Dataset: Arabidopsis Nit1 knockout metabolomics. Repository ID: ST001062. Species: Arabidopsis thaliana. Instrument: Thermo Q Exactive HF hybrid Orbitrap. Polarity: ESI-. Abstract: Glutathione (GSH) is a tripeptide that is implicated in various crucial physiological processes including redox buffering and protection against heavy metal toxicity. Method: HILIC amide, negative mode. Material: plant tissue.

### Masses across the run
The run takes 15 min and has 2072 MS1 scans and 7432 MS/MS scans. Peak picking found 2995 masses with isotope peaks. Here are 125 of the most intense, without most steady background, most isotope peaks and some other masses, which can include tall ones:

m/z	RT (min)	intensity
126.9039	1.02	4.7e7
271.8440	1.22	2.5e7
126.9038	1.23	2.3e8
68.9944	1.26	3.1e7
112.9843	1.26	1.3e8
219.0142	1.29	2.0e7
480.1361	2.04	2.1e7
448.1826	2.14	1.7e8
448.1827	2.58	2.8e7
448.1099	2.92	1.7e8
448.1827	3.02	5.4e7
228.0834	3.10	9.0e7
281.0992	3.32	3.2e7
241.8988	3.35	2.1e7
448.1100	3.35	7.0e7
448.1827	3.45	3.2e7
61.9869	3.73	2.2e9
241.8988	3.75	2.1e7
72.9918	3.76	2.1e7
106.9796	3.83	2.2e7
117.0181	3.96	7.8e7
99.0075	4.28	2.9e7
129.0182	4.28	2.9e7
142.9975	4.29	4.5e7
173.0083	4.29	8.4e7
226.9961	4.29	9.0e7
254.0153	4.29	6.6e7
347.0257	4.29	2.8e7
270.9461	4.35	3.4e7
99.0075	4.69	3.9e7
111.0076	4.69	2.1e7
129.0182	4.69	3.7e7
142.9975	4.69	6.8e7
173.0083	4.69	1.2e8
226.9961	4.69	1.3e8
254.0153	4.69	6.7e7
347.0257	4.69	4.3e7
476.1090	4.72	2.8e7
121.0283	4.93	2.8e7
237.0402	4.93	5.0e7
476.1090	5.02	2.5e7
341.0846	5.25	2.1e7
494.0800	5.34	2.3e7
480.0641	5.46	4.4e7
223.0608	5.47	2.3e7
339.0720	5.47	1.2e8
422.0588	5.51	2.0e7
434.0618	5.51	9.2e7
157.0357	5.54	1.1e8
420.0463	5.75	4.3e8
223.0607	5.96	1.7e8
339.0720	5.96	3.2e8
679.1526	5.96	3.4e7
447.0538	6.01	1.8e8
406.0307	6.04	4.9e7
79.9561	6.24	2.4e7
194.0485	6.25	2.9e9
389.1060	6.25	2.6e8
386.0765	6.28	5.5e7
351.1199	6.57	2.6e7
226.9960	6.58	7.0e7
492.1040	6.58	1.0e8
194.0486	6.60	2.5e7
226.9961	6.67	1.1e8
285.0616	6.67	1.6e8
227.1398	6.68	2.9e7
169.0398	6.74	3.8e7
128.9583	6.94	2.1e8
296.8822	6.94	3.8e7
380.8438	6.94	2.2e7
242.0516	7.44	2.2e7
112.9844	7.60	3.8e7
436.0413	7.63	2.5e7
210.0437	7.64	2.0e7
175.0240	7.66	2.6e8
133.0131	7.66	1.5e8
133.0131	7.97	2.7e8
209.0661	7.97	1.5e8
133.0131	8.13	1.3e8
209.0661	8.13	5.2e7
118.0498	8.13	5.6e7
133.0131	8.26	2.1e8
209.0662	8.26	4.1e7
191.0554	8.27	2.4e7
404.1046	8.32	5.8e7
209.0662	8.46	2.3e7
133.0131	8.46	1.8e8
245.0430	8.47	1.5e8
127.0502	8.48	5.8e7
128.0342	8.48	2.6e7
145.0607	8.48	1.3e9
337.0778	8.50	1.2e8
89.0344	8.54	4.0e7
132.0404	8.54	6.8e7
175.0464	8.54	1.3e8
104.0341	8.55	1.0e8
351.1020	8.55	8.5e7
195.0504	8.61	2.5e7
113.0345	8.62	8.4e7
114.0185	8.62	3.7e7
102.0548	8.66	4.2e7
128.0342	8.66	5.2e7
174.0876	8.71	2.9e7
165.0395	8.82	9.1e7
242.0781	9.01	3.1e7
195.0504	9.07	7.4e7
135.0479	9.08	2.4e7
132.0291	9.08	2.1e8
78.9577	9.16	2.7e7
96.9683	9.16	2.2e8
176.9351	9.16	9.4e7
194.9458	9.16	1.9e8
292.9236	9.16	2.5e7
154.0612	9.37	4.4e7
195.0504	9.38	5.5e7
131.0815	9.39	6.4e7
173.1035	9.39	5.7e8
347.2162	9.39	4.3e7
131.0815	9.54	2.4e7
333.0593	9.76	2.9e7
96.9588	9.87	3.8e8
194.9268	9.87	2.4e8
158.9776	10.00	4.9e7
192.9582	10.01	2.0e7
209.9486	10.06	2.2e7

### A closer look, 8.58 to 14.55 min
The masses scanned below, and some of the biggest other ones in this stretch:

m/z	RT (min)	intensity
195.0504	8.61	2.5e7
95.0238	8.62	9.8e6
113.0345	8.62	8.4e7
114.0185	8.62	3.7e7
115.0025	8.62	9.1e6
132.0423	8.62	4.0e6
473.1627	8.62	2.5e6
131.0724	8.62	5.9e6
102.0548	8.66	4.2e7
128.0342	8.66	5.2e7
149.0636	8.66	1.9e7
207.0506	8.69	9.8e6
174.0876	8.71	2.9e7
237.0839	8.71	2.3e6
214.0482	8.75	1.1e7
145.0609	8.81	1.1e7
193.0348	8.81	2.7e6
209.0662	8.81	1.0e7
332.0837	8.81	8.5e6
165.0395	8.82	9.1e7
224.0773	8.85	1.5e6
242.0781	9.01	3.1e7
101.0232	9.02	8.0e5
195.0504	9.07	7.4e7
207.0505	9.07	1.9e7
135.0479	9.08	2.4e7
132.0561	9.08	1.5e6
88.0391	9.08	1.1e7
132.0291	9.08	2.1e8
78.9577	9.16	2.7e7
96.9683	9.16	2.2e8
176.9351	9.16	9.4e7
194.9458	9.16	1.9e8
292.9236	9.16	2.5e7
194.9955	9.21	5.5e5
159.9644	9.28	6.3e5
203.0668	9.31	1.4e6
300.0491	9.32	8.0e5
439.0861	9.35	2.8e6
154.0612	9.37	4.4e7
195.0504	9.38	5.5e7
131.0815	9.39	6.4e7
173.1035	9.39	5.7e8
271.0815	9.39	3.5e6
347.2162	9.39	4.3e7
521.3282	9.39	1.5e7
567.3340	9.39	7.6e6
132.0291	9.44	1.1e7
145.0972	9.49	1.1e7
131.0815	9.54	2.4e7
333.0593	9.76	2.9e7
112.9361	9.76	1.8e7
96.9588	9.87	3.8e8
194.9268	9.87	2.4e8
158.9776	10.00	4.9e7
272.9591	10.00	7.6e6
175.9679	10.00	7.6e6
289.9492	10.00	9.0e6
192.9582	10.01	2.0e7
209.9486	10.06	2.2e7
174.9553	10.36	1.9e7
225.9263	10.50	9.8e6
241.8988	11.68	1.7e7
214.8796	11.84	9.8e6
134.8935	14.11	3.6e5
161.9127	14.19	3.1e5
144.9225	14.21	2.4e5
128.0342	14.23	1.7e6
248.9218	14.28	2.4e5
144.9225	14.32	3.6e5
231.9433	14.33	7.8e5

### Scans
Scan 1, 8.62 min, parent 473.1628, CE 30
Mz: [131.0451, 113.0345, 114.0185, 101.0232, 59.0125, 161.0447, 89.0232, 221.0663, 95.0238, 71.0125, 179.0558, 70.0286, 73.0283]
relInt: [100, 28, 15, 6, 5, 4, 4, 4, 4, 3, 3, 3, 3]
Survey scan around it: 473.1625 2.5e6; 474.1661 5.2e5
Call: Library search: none. No confident formula. Fragments with one fitting formula: 114.0185 C4H4NO3-, 101.0232 C4H5O3-.

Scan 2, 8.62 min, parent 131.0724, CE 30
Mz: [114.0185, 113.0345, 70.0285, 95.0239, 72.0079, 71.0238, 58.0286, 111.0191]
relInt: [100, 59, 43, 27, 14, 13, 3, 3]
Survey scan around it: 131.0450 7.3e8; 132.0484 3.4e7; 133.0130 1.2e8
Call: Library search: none. No confident formula. The spectrum may be mixed.

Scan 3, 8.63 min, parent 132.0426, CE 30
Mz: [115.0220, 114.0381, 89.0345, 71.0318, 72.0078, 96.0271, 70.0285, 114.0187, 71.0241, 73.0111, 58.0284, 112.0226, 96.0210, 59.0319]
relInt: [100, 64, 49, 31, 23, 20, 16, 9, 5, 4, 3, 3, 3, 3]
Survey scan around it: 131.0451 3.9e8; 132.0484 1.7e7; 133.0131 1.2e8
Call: Ion C3H6N3O3-, likely [M-H]- of C3H7N3O3; structure open. Some main peaks are unassigned, so the spectrum may be mixed. The spectrum may be mixed.

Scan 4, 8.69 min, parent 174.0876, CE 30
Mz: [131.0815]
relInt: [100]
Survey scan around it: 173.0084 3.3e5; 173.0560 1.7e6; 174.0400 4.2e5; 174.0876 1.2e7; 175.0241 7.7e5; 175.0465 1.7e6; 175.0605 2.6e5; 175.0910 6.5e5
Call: [M-H]- of C6H13N3O3, probably Citrulline, NC(=O)NCCCC(N)C(=O)O. (p = 0.78). Likely class: Carboxylic acids and derivatives.
Ranked candidates for C6H13N3O3 [M-H]-: Citrulline, NC(=O)NCCCC(N)C(=O)O, p=0.78; other, p=0.22
Fragment ions: 131.0815 C5H11N2O2- (loss of HNCO)

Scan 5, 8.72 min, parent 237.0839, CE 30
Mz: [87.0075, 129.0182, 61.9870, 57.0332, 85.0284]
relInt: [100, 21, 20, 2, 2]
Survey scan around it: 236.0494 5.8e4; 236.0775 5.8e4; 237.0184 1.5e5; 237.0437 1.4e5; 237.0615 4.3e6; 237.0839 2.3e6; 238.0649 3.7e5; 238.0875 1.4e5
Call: Appears at about the same time as scan 4, and together they fit one molecule, C6H13N3O3, as [M-H]- there and [M+NO3]- here. Going by this scan only: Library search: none. Candidate ion formulas, none certain: C6H13N4O6- 0.83. Fragments with one fitting formula: 87.0075 C3H3O3-. The spectrum may be mixed.

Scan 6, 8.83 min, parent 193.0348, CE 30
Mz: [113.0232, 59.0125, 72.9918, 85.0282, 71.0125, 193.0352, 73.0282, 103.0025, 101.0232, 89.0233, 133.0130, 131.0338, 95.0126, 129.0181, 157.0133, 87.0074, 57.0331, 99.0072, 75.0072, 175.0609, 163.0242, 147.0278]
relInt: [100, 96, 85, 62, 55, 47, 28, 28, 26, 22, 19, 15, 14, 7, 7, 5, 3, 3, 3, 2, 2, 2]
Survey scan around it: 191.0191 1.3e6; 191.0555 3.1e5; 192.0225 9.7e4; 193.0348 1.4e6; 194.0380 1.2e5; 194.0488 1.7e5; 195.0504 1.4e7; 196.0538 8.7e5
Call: The ion is C6H9O7-. (p = 1.00). Likely class: Organooxygen compounds.
Fragment ions: 193.0352 C6H9O7- precursor; 157.0133 C6H5O5- (loss of 2 H2O); 133.0130 C4H5O5- (loss of C2H4O2); 131.0338 C5H7O4- (loss of CH2O3); 129.0181 C5H5O4- (loss of CH2O2 + H2O); 113.0232 C5H5O3- (loss of CH4O4); 103.0025 C3H3O4- (loss of C3H6O3); 101.0232 C4H5O3- (loss of C2H4O4); 95.0126 C5H3O2-; 89.0233 C3H5O3-; 87.0074 C3H3O3-; 85.0282 C4H5O2-; 73.0282 C3H5O2-; 72.9918 C2HO3-; 71.0125 C3H3O2-; 59.0125 C2H3O2-

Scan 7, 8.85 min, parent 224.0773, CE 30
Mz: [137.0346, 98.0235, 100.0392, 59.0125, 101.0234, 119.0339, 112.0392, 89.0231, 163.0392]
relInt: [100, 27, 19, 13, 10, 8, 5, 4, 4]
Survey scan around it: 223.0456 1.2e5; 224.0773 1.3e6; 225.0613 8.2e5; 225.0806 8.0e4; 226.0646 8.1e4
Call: The ion is C7H14NO7-. Some main peaks are unassigned, so the spectrum may be mixed.

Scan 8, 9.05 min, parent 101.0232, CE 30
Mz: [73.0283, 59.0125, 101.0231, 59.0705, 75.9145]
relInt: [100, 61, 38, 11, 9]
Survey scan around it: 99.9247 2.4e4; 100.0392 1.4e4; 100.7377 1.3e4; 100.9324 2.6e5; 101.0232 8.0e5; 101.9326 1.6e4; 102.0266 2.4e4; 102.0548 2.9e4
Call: Tentative composition C4H5O3-. (p = 0.89).
Fragment ions: 101.0231 C4H5O3- precursor; 73.0283 C3H5O2- (loss of CO); 59.0125 C2H3O2- (loss of C2H2O)

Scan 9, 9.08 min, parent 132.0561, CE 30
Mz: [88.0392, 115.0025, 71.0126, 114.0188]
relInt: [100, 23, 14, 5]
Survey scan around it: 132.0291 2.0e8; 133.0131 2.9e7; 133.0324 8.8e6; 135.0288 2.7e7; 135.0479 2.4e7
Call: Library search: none. No confident formula. The spectrum may be mixed.

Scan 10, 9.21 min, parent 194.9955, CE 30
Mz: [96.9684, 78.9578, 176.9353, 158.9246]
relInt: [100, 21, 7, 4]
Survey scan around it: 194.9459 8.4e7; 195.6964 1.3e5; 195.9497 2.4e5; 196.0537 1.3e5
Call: Reads as inorganic or metal-containing ion. (p = 0.80) The spectrum may be mixed.

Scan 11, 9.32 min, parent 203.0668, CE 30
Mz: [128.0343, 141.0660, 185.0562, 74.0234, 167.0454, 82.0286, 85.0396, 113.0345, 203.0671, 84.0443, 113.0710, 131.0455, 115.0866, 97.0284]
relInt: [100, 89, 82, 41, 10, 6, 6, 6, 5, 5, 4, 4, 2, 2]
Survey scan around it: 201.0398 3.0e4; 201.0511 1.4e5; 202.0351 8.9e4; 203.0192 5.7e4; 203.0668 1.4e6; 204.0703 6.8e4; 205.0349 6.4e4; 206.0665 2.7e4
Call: Tentative composition C7H11N2O5-. The call may need more than this one scan. (p = 0.57).
Fragment ions: 203.0671 C7H11N2O5- precursor; 185.0562 C7H9N2O4- (loss of H2O); 167.0454 C7H7N2O3- (loss of 2 H2O); 141.0660 C6H9N2O2- (loss of CH2O3); 131.0455 C4H7N2O3- (loss of C3H4O2); 128.0343 C5H6NO3- (loss of C2H5NO2); 113.0710 C5H9N2O- (loss of C2H2O4); 113.0345 C4H5N2O2- (loss of C3H6O3); 85.0396 C3H5N2O-; 84.0443 C4H6NO-; 82.0286 C4H4NO-; 74.0234 C2H4NO2-

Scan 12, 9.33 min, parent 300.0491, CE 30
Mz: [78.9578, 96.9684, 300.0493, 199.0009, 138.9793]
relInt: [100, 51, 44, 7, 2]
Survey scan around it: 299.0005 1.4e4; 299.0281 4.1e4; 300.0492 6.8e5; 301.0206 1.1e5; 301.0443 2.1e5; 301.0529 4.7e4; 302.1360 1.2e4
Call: [M-H]- of C8H16NO9P; best candidate, uncertain: N-Acetyl-D-Glucosamine 6-Phosphate, CC(=O)NC1C(O)OC(COP(=O)(O)O)C(O)C1O. (p = 0.61). Likely class: Organooxygen compounds.
Ranked candidates for C8H16NO9P [M-H]-: N-Acetyl-D-Glucosamine 6-Phosphate, CC(=O)NC1C(O)OC(COP(=O)(O)O)C(O)C1O, p=0.61; CC(=O)NC(C=O)C(O)C(O)C(O)COP(=O)(O)O, p=0.07; other, p=0.32
Fragment ions: 300.0493 C8H15NO9P- precursor; 199.0009 C4H8O7P-; 96.9684 H2O4P-; 78.9578 O3P-

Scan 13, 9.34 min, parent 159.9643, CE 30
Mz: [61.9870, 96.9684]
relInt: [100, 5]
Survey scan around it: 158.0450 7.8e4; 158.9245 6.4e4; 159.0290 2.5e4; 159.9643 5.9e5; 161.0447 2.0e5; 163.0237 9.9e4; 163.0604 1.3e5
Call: Reads as salt cluster ion (H3NO7P-). This scan alone may not settle the call. (p = 0.94)

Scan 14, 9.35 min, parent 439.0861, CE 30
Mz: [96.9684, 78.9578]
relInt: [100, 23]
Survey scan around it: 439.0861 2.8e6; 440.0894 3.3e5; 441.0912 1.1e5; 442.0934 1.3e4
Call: Tentative composition C12H24O15P-. (p = 0.67).
Fragment ions: 96.9684 H2O4P-; 78.9578 O3P-

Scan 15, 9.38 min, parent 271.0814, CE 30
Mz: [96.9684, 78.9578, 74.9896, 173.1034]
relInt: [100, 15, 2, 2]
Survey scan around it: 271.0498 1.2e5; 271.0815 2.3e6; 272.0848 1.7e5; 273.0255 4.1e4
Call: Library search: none. Candidate ion formulas, none certain: C6H16N4O6P- 0.43.

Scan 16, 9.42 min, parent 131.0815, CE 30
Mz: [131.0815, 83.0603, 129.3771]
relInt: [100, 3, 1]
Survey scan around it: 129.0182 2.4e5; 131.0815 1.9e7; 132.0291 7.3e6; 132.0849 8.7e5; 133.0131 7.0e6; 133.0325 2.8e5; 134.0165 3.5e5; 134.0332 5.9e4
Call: The ion is C5H11N2O2-. (p = 0.95). Likely class: Carboxylic acids and derivatives. This scan alone may not settle the call.
Fragment ions: 131.0815 C5H11N2O2- precursor; 83.0603 C4H7N2- (loss of CH4O2)

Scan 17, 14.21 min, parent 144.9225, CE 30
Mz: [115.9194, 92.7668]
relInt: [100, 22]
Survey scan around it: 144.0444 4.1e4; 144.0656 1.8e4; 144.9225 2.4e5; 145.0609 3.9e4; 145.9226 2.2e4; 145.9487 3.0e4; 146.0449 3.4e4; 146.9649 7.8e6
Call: Reads as inorganic or metal-containing ion. This scan alone may not settle the call. (p = 0.62)

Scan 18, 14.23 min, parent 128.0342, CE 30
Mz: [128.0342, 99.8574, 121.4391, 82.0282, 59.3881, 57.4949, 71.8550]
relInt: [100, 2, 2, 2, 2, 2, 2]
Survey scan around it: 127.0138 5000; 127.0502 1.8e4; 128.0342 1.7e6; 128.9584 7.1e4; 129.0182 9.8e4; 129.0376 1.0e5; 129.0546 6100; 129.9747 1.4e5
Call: The ion is C5H6NO3-. This scan alone may not settle the call.

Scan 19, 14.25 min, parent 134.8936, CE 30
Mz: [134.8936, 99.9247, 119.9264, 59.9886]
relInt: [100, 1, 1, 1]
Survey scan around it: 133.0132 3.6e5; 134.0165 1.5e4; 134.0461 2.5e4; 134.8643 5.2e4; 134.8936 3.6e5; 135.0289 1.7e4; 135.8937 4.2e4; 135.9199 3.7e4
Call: Reads as inorganic or metal-containing ion. This scan alone may not settle the call. (p = 0.76)

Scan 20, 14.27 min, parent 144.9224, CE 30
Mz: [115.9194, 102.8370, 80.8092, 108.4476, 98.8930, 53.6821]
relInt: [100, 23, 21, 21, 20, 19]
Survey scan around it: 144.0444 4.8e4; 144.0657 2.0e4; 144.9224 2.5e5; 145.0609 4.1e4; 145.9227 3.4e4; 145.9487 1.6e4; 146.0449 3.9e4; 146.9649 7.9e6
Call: Reads as inorganic or metal-containing ion. This scan alone may not settle the call. (p = 0.74)

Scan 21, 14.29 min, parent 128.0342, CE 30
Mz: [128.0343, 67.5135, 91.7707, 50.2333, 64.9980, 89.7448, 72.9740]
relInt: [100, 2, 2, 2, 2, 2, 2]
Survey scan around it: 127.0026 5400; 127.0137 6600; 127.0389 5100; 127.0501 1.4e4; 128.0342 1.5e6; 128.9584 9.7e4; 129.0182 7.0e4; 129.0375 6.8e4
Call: The ion is C5H6NO3-. This scan alone may not settle the call.

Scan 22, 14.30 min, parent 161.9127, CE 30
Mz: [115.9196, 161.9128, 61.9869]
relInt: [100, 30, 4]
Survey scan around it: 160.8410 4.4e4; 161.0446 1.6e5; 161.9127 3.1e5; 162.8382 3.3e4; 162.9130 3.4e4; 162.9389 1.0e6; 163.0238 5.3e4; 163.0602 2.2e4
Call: Reads as inorganic or metal-containing ion. This scan alone may not settle the call. (p = 0.77)

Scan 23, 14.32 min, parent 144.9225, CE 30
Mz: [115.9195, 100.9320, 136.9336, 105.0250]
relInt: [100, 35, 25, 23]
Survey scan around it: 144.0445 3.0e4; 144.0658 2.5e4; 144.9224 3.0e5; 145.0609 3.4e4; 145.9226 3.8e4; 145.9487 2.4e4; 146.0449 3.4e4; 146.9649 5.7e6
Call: Reads as inorganic or metal-containing ion. (p = 0.65)

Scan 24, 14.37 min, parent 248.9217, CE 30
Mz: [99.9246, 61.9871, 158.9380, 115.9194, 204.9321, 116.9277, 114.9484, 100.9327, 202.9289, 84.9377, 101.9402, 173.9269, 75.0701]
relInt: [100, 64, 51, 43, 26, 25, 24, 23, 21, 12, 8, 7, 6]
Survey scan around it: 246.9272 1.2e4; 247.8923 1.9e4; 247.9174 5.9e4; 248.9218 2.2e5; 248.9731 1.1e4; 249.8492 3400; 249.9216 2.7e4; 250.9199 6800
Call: Reads as inorganic or metal-containing ion. (p = 0.80)

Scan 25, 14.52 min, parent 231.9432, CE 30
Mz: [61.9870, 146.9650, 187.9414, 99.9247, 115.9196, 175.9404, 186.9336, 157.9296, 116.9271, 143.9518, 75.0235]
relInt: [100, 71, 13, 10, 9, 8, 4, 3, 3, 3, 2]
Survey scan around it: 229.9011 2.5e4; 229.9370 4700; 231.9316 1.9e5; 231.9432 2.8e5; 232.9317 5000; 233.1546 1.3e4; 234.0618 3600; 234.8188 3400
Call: Reads as inorganic or metal-containing ion. (p = 0.80)

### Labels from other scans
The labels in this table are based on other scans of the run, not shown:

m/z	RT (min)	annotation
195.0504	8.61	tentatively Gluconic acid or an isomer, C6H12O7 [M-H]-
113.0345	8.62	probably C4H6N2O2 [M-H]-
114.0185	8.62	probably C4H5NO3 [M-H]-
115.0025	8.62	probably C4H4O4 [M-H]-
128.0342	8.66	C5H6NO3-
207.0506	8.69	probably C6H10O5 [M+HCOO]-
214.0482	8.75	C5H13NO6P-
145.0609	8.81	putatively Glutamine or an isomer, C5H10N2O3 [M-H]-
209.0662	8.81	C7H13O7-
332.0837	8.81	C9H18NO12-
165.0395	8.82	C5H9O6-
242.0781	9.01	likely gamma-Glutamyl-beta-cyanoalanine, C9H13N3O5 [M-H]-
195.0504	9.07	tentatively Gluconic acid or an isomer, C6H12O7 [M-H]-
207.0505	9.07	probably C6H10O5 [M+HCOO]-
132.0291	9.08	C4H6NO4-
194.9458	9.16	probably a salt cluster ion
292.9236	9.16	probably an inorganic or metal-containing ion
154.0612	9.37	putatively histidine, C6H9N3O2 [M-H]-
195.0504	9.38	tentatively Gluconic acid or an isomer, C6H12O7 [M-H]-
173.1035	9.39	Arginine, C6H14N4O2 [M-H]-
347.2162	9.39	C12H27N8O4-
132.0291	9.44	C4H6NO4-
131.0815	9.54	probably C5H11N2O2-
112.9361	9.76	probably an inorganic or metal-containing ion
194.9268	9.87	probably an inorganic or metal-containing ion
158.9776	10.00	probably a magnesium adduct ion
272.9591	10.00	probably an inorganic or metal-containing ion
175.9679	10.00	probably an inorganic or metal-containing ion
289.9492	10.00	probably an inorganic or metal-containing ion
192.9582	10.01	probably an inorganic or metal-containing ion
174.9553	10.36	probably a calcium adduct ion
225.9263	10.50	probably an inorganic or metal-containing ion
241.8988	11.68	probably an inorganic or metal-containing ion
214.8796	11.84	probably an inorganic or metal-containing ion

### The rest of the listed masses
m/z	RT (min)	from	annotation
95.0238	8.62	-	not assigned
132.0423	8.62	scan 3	probably C3H7N3O3 [M-H]- (the spectrum may be mixed)
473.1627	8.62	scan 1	not assigned
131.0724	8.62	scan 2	not assigned
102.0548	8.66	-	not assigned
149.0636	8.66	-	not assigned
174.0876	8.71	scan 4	likely Citrulline, C6H13N3O3 [M-H]-
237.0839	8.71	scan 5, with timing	probably [M+NO3]- of the molecule that gives 174.0876 (likely Citrulline)
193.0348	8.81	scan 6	C6H9O7-
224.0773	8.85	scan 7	probably C7H14NO7- (the spectrum may be mixed)
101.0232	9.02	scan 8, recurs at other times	tentatively C4H5O3- (perhaps background, or a peak's tail)
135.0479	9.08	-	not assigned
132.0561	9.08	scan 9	not assigned
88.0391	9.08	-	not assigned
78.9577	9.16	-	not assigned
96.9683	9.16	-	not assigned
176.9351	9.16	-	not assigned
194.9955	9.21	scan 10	probably an inorganic or metal-containing ion
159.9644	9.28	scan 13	probably a salt cluster ion
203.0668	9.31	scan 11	tentatively C7H11N2O5-
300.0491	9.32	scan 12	tentatively N-Acetyl-D-Glucosamine 6-Phosphate, C8H16NO9P [M-H]-
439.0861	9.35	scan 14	tentatively C12H24O15P-
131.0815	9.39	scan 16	probably C5H11N2O2-
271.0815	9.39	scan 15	not assigned
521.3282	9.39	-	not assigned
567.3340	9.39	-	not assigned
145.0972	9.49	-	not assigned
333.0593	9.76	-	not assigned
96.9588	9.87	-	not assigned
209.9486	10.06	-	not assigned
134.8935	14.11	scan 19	probably an inorganic or metal-containing ion
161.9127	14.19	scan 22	probably an inorganic or metal-containing ion
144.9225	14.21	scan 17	probably an inorganic or metal-containing ion
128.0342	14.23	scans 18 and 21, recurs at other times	probably C5H6NO3- (perhaps background, or a peak's tail)
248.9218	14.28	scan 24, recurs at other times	probably an inorganic or metal-containing ion (perhaps background, or a peak's tail)
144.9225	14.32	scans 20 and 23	probably an inorganic or metal-containing ion
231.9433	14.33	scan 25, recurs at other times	probably an inorganic or metal-containing ion (perhaps background, or a peak's tail)

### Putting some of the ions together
- At 8.71 min, 2 masses probably come from one molecule, likely Citrulline (C6H13N3O3): 174.0876 [M-H]- and 237.0839 [M+NO3]-.